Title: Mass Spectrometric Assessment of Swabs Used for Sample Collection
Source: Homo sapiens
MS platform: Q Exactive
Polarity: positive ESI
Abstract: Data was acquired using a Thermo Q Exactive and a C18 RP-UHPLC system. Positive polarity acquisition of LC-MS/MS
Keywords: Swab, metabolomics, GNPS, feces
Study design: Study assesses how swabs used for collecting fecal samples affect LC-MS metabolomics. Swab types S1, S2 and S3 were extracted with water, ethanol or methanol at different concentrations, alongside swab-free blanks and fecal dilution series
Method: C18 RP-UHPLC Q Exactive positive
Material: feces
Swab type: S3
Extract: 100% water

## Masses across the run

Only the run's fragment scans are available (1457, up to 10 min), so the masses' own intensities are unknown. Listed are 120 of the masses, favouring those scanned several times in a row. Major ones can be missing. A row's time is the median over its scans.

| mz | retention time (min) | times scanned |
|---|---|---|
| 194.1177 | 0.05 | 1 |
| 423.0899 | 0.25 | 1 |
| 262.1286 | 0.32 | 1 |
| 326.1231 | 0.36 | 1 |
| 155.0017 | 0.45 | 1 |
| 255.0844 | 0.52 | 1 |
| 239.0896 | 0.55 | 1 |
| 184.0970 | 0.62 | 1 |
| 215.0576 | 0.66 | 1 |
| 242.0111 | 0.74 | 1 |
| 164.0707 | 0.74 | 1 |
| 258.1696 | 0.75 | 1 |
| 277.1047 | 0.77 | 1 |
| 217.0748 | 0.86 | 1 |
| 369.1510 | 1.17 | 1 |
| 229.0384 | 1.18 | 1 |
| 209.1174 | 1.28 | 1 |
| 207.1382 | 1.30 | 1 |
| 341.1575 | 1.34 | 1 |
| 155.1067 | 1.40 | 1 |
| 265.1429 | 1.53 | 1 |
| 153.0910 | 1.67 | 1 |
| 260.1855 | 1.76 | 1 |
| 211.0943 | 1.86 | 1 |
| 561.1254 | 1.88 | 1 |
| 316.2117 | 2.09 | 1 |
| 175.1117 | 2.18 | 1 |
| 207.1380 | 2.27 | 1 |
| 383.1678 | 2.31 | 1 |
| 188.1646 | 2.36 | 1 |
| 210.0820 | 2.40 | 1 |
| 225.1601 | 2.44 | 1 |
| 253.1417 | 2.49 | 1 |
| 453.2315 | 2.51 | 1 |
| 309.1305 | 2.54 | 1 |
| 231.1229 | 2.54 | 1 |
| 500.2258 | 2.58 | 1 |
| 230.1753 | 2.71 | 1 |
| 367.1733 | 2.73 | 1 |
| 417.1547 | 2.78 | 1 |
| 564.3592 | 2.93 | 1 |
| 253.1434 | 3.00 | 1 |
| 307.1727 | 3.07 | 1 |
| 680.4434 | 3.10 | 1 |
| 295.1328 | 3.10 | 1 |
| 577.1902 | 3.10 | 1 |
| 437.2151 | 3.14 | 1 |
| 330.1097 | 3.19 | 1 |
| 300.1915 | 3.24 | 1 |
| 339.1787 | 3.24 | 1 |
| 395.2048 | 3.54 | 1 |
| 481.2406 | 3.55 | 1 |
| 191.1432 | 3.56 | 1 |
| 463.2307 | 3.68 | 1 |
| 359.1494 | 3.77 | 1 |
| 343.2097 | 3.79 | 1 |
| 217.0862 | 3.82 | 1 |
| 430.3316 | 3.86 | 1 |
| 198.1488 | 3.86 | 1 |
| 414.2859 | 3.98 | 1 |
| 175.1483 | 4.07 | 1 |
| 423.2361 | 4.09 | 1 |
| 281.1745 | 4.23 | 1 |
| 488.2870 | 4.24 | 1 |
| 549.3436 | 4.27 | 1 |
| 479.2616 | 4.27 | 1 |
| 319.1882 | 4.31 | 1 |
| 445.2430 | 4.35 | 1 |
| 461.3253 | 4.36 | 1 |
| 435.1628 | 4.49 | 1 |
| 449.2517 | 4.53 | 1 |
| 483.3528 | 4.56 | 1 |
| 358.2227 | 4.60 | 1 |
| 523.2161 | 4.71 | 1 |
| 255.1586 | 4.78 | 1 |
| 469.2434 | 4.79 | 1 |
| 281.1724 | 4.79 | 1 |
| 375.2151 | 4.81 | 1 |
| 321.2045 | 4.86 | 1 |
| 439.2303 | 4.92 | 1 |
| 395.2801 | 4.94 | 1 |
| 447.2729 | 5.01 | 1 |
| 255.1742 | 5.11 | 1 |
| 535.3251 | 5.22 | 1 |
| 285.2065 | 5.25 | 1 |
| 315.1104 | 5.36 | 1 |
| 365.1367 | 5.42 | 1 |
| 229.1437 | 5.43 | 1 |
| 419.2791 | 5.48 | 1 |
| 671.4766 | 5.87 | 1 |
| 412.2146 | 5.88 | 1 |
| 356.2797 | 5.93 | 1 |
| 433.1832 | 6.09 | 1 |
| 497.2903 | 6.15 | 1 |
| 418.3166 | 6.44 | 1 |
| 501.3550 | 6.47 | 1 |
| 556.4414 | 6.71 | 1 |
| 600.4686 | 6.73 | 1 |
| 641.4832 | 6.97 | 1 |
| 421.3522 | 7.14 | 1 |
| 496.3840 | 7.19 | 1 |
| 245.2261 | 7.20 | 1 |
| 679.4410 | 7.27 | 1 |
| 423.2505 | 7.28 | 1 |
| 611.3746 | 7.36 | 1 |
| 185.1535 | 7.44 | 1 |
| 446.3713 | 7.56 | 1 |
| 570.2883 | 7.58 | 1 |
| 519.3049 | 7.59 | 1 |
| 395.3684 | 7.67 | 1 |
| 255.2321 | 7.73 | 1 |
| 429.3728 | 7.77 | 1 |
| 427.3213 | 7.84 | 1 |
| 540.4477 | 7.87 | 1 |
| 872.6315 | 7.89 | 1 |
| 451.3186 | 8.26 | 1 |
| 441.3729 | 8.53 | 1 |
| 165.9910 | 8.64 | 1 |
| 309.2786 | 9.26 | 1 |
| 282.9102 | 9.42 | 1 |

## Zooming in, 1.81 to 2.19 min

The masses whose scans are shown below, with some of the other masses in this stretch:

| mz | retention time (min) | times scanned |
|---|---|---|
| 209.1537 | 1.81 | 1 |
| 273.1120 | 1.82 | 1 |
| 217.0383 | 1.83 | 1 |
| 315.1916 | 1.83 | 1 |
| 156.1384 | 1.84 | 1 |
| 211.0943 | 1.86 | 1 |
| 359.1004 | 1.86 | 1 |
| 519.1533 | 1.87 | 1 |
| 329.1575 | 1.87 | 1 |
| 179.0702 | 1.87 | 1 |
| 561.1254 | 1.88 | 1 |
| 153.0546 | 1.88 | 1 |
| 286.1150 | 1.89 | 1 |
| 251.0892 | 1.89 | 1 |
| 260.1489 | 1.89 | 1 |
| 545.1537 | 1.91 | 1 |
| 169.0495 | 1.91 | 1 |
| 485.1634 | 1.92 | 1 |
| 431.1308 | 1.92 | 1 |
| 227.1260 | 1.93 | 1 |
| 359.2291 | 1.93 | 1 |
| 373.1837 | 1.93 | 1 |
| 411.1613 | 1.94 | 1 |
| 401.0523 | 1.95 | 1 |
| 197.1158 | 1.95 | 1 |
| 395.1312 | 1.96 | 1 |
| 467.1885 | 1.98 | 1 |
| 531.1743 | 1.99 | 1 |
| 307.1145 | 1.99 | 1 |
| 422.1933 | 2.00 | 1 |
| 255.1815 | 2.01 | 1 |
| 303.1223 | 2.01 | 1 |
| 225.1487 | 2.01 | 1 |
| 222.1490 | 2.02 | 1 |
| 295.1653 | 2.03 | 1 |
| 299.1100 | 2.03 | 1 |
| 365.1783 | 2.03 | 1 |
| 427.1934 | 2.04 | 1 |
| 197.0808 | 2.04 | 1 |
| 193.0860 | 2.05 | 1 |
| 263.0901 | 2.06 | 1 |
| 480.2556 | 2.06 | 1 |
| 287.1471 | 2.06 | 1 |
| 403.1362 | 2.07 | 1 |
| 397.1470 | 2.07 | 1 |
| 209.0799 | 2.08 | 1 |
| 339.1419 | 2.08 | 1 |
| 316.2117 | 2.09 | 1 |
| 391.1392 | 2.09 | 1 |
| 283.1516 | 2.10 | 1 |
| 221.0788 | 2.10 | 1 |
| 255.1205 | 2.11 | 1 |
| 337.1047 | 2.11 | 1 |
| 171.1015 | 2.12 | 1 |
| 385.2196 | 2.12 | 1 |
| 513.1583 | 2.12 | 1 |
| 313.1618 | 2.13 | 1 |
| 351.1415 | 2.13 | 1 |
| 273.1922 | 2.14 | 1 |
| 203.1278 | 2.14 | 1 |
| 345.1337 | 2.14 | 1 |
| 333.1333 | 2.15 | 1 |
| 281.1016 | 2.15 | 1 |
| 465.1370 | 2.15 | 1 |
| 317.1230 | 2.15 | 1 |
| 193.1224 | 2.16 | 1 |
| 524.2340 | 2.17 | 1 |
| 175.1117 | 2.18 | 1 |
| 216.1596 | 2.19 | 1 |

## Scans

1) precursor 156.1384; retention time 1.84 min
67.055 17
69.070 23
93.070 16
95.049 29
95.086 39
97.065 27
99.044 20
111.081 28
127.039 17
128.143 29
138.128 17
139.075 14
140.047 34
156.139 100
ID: Best ion formula, uncertain: C9H18NO+.
Peak assignments: 67.055 = C5H7+ (C4H11NO lost); 69.070 = C5H9+ (C4H9NO lost); 93.070 = C7H9+; 95.086 = C7H11+ (C2H7NO lost); 97.065 = C6H9O+ (C3H9N lost); 111.081 = C7H11O+ (C2H7N lost); 128.143 = C8H18N+ (CO lost); 138.128 = C9H16N+ (H2O lost); 156.139 = precursor

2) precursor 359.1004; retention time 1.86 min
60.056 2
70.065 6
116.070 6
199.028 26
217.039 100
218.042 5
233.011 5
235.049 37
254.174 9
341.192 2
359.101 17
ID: Small ions: 116.070 C5H10NO2+, 70.065 C4H8N+.

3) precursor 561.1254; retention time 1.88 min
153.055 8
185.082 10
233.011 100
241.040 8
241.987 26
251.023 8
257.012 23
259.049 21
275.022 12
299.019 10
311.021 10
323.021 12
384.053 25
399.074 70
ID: Neutral losses: C6H10O5 to 399.074. Small ions: 153.055 C8H9O3+.

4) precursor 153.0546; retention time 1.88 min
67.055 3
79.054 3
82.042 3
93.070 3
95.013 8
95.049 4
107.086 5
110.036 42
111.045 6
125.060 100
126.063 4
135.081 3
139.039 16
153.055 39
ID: Composition C8H9O3+; not identified further.
Peak assignments: 95.013 = C5H3O2+ (C3H6O lost); 95.049 = C6H7O+ (C2H2O2 lost); 110.036 = C6H6O2+•; 111.045 = C6H7O2+ (C2H2O lost); 125.060 = C7H9O2+ (CO lost); 139.039 = C7H7O3+ (CH2 lost); 153.055 = precursor

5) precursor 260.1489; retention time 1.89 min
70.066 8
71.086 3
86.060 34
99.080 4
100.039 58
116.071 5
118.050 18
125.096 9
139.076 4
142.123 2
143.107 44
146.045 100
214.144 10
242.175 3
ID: Ion C12H22NO5+, likely [M+H]+ of C12H21NO5; structure open. Likely class: Carboxylic acids and derivatives.
Peak assignments: 70.066 = C4H8N+; 86.060 = C4H8NO+; 99.080 = C6H11O+; 100.039 = C4H6NO2+; 116.071 = C5H10NO2+; 118.050 = C4H8NO3+; 125.096 = C8H13O+; 139.076 = C8H11O2+; 143.107 = C8H15O2+; 146.045 = C5H8NO4+; 214.144 = C11H20NO3+ (CH2O2 lost)

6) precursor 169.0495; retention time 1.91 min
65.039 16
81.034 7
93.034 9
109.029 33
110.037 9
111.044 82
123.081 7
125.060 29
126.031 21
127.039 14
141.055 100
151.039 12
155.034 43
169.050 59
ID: Composition C8H9O4+; not identified further.
Peak assignments: 65.039 = C5H5+; 81.034 = C5H5O+ (C3H4O3 lost); 93.034 = C6H5O+ (C2H4O3 lost); 109.029 = C6H5O2+ (C2H4O2 lost); 111.044 = C6H7O2+ (C2H2O2 lost); 125.060 = C7H9O2+ (CO2 lost); 126.031 = C6H6O3+•; 127.039 = C6H7O3+ (C2H2O lost); 141.055 = C7H9O3+ (CO lost); 151.039 = C8H7O3+ (H2O lost); 155.034 = C7H7O4+ (CH2 lost); 169.050 = precursor

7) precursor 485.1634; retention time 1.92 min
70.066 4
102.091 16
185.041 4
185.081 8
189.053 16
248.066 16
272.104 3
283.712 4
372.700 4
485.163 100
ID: Small ions: 102.091 C5H12NO+, 70.066 C4H8N+.

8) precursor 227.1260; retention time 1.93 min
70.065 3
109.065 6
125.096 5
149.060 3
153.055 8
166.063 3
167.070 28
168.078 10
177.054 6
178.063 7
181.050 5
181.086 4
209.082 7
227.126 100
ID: Small ions: 153.055 C8H9O3+, 125.096 C8H13O+, 70.065 C4H8N+.

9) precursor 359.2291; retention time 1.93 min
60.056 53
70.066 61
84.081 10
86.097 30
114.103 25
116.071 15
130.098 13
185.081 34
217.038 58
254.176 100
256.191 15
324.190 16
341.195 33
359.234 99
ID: Small ions: 130.098 C5H12N3O+, 116.071 C5H10NO2+, 114.103 C5H12N3+, 86.097 C5H12N+, 84.081 C5H10N+, 70.066 C4H8N+.

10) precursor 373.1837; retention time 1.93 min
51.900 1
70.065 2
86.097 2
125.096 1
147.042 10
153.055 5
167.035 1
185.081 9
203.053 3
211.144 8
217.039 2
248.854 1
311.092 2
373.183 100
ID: Small ions: 153.055 C8H9O3+, 86.097 C5H12N+, 70.065 C4H8N+.

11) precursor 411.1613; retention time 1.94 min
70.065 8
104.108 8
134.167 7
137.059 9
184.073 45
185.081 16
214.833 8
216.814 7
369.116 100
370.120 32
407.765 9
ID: Neutral losses: C3H6 to 369.116. Small ions: 104.108 C5H14NO+, 70.065 C4H8N+.

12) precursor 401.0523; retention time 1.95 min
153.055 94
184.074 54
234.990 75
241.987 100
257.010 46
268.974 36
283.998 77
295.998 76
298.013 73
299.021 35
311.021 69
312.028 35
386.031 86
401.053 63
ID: Likely metal adduct ion.

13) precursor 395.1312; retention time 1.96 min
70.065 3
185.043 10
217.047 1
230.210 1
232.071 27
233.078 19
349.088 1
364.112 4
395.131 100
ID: Putatively Syringin (C17H24O9, [M+Na]+): COc1cc(C=CCO)cc(OC)c1OC1OC(CO)C(O)C(O)C1O Regioisomers cannot be ruled out by MS2. Compound class: Organooxygen compounds.
Peak assignments: 185.043 = C6H10NaO5+; 217.047 = C10H10NaO4+; 232.071 = C11H13NaO4+•; 233.078 = C11H14NaO4+; 364.112 = C16H21NaO8+•; 395.131 = precursor

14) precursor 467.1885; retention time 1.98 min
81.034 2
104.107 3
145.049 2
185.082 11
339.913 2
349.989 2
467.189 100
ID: Tentatively dihydrophaseic acid 4-O-glucoside, CC(C=CC1(O)C2(C)COC1(C)CC(OC1OC(CO)C(O)C(O)C1O)C2)=CC(=O)O or a related isomer (C21H32O10, [M+Na]+). Another ion of the same compound would help confirm this.
Peak assignments: 81.034 = C5H5O+; 145.049 = C6H9O4+; 185.082 = C9H13O4+; 467.189 = precursor

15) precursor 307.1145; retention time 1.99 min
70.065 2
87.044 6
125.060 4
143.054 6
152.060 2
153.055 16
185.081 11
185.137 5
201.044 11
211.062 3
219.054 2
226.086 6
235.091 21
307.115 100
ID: Best ion formula, uncertain: C14H20NaO6+. This scan alone may not settle the call.

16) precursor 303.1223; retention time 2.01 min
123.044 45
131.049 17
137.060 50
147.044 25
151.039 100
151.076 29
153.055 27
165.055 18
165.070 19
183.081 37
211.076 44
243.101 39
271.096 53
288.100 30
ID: Composition C17H19O5+; not identified further.
Peak assignments: 123.044 = C7H7O2+; 131.049 = C9H7O+; 137.060 = C8H9O2+; 147.044 = C9H7O2+; 151.039 = C8H7O3+; 151.076 = C9H11O2+; 153.055 = C8H9O3+; 165.055 = C9H9O3+; 165.070 = C13H9+; 183.081 = C13H11O+; 211.076 = C14H11O2+ (C3H8O3 lost); 243.101 = C15H15O3+ (C2H4O2 lost); 271.096 = C16H15O4+ (CH4O lost); 288.100 = C16H16O5+•

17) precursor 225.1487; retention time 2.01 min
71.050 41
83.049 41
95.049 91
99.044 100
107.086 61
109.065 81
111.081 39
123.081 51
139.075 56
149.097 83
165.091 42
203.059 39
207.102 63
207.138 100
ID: Composition C13H21O3+; not identified further.
Peak assignments: 71.050 = C4H7O+; 83.049 = C5H7O+; 95.049 = C6H7O+; 99.044 = C5H7O2+; 107.086 = C8H11+; 109.065 = C7H9O+; 111.081 = C7H11O+; 123.081 = C8H11O+; 139.075 = C8H11O2+ (C5H10O lost); 149.097 = C10H13O+ (C3H8O2 lost); 165.091 = C10H13O2+ (C3H8O lost); 207.138 = C13H19O2+ (H2O lost)

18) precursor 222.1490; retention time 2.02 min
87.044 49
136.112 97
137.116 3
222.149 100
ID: Composition C13H20NO2+; not identified further.
Peak assignments: 87.044 = C4H7O2+; 136.112 = C9H14N+ (C4H6O2 lost); 222.149 = precursor

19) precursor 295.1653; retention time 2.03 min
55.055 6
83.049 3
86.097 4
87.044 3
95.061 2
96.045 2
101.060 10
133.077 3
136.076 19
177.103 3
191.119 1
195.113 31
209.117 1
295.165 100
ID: Composition C15H23N2O4+; not identified further.
Peak assignments: 55.055 = C4H7+; 83.049 = C5H7O+; 86.097 = C5H12N+; 87.044 = C4H7O2+; 95.061 = C5H7N2+; 96.045 = C5H6NO+; 101.060 = C5H9O2+; 133.077 = C8H9N2+; 136.076 = C8H10NO+; 177.103 = C10H13N2O+; 195.113 = C10H15N2O2+; 295.165 = precursor

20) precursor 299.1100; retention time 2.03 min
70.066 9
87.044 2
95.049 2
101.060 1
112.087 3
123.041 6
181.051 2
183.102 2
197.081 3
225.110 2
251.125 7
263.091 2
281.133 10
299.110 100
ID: Neutral losses: C2H2O3 to 225.110. Small ions: 112.087 C5H10N3+, 101.060 C5H9O2+, 95.049 C6H7O+, 87.044 C4H7O2+, 70.066 C4H8N+.

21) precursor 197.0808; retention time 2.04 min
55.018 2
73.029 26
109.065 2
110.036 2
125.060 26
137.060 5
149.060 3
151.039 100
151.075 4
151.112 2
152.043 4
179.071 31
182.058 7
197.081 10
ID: Composition C10H13O4+; not identified further. Likely class: Organooxygen compounds.
Peak assignments: 73.029 = C3H5O2+; 125.060 = C7H9O2+ (C3H4O2 lost); 137.060 = C8H9O2+ (C2H4O2 lost); 151.039 = C8H7O3+ (C2H6O lost); 151.075 = C9H11O2+ (CH2O2 lost); 179.071 = C10H11O3+ (H2O lost); 197.081 = precursor

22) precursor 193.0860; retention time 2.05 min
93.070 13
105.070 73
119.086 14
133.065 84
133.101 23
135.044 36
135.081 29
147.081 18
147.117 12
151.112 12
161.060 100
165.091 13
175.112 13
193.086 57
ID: Composition C11H13O3+; not identified further.
Peak assignments: 93.070 = C7H9+; 105.070 = C8H9+ (C3H4O3 lost); 119.086 = C9H11+ (C2H2O3 lost); 133.065 = C9H9O+ (C2H4O2 lost); 135.044 = C8H7O2+ (C3H6O lost); 135.081 = C9H11O+ (C2H2O2 lost); 147.081 = C10H11O+ (CH2O2 lost); 161.060 = C10H9O2+ (CH4O lost); 165.091 = C10H13O2+ (CO lost); 193.086 = precursor

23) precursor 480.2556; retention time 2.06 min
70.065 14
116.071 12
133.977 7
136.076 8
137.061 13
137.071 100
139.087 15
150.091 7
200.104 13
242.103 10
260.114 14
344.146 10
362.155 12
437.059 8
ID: Small ions: 139.087 C7H11N2O+, 137.071 C7H9N2O+, 136.076 C8H10NO+, 116.071 C5H10NO2+, 70.065 C4H8N+. Ranked ion formulas (unconfirmed): C20H38N3O10+ 0.28.

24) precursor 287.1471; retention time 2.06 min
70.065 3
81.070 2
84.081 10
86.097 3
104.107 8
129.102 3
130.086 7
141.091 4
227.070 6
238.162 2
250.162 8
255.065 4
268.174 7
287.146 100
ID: Small ions: 141.091 C8H13O2+, 130.086 C6H12NO2+, 104.107 C5H14NO+, 86.097 C5H12N+, 84.081 C5H10N+, 81.070 C6H9+, 70.065 C4H8N+.

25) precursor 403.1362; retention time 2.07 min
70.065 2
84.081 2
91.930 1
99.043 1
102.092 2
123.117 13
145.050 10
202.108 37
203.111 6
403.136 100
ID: Small ions: 123.117 C9H15+, 84.081 C5H10N+, 70.065 C4H8N+.

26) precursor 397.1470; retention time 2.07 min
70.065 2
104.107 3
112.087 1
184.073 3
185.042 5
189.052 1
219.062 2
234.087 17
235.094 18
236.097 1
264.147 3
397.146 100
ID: Neutral losses: C6H10O5 to 235.094. Small ions: 104.107 C5H14NO+, 70.065 C4H8N+.

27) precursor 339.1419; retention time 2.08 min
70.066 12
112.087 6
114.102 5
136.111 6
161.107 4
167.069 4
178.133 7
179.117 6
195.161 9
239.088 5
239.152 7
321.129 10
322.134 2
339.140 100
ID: Small ions: 114.102 C5H12N3+, 112.087 C5H10N3+, 70.066 C4H8N+.

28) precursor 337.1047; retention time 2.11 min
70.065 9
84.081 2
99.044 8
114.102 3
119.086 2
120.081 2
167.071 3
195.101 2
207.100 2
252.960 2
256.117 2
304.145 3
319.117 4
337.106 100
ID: Small ions: 167.071 C9H11O3+, 120.081 C8H10N+, 119.086 C9H11+, 114.102 C5H12N3+, 99.044 C5H7O2+, 84.081 C5H10N+, 70.065 C4H8N+.

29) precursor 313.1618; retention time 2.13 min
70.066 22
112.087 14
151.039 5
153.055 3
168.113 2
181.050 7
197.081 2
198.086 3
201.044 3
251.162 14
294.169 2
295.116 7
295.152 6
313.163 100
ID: Best formula C12H20N6O4 as [M+H]+; not identified further.
Peak assignments: 70.066 = C4H8N+; 112.087 = C5H10N3+; 151.039 = C8H7O3+; 153.055 = C8H9O3+; 168.113 = C8H14N3O+; 198.086 = C6H10N6O2+•; 251.162 = C11H19N6O+ (CH2O3 lost); 295.152 = C12H19N6O3+ (H2O lost); 313.163 = precursor

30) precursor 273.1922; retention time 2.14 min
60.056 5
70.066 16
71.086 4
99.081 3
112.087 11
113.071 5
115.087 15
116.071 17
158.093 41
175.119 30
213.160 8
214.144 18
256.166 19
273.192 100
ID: [M+H]+, C12H24N4O3, CCCCCC(=O)NC(CCCN=C(N)N)C(=O)O, Arg-C6:0 [level 2].
Peak assignments: 70.066 = C4H8N+; 71.086 = C5H11+ from *CCCCC; 99.081 = C6H11O+ from *C(=O)CCCCC; 112.087 = C5H10N3+; 113.071 = C5H9N2O+; 115.087 = C5H11N2O+; 116.071 = C5H10NO2+; 158.093 = C6H12N3O2+ from *C(CCCN=C(N)N)C(=O)O; 175.119 = C6H15N4O2+ from *NC(CCCN=C(N)N)C(=O)O; 213.160 = C11H21N2O2+ (CH4N2O lost); 214.144 = C11H20NO3+ from *CCCC(NC(=O)CCCCC)C(=O)O; 256.166 = C12H22N3O3+ (NH3 lost); 273.192 = precursor

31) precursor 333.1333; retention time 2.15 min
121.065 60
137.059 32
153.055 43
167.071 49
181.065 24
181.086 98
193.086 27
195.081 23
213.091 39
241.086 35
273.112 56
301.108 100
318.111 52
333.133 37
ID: Neutral losses: CH4O to 301.108, C2H4O2 to 273.112. Small ions: 167.071 C9H11O3+, 153.055 C8H9O3+, 121.065 C8H9O+.

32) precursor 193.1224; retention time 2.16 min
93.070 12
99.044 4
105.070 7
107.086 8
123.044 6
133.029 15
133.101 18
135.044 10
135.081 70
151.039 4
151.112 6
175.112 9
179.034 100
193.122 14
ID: Composition C12H17O2+; not identified further.

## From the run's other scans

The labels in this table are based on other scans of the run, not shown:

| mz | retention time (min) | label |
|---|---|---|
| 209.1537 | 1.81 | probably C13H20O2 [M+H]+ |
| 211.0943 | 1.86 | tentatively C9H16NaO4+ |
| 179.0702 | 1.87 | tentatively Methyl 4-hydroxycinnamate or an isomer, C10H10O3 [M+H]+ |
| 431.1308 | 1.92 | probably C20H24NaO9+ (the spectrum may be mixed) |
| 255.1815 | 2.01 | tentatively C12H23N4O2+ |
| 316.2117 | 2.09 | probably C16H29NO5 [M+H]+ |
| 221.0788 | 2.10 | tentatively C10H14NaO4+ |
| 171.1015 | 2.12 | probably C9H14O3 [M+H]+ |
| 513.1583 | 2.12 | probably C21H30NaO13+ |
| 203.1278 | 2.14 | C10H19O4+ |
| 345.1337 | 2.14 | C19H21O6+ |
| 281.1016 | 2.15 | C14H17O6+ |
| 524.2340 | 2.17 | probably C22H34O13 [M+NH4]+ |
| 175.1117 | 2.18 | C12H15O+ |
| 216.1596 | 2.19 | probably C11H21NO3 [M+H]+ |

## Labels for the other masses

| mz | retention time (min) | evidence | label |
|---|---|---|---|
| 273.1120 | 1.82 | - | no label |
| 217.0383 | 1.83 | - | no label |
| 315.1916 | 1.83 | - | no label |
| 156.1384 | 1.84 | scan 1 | tentatively C9H18NO+ |
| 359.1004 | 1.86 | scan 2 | no label |
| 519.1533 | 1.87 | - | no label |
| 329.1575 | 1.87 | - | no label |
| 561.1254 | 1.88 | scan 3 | no label |
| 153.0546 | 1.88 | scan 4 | C8H9O3+ |
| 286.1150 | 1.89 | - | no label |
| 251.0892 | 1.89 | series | likely an ethoxylated polymer, in a series with steps of C2H4O |
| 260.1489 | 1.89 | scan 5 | probably C12H21NO5 [M+H]+ |
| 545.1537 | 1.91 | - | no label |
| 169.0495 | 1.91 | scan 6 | C8H9O4+ |
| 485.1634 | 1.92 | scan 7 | no label |
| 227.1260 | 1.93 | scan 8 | no label |
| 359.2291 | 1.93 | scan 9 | no label |
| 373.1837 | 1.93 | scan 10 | no label |
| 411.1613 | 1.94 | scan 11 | no label |
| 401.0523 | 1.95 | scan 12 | probably a metal adduct ion |
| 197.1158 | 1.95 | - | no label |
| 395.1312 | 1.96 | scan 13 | putatively Syringin or an isomer, C17H24O9 [M+Na]+ |
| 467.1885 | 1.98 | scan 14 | tentatively dihydrophaseic acid 4-O-glucoside or an isomer, C21H32O10 [M+Na]+ |
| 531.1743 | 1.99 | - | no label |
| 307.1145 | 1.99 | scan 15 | tentatively C14H20NaO6+ |
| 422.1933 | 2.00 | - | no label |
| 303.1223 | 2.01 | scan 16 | C17H19O5+ |
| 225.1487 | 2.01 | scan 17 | C13H21O3+ |
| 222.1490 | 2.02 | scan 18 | C13H20NO2+ |
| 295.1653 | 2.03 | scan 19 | C15H23N2O4+ |
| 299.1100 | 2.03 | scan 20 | no label |
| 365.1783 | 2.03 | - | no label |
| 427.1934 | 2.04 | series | likely an ethoxylated polymer, in a series with steps of C2H4O |
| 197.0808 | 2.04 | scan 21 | C10H13O4+ |
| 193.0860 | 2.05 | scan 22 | C11H13O3+ |
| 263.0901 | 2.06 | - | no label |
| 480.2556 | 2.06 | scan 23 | no label |
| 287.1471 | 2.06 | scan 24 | no label |
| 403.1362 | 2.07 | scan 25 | no label |
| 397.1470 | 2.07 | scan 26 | no label |
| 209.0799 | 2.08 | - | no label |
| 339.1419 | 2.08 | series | likely an ethoxylated polymer, in a series with steps of C2H4O |
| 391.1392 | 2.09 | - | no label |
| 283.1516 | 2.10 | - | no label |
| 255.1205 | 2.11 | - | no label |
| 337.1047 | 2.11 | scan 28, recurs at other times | no label (perhaps background, or a peak's tail) |
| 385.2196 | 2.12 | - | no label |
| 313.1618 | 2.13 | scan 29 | probably C12H20N6O4 [M+H]+ |
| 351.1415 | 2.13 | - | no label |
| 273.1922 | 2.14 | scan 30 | putatively Arg-C6:0, C12H24N4O3 [M+H]+ |
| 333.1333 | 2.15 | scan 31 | no label |
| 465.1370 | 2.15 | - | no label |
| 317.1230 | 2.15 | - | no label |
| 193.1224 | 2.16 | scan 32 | probably C12H17O2+ |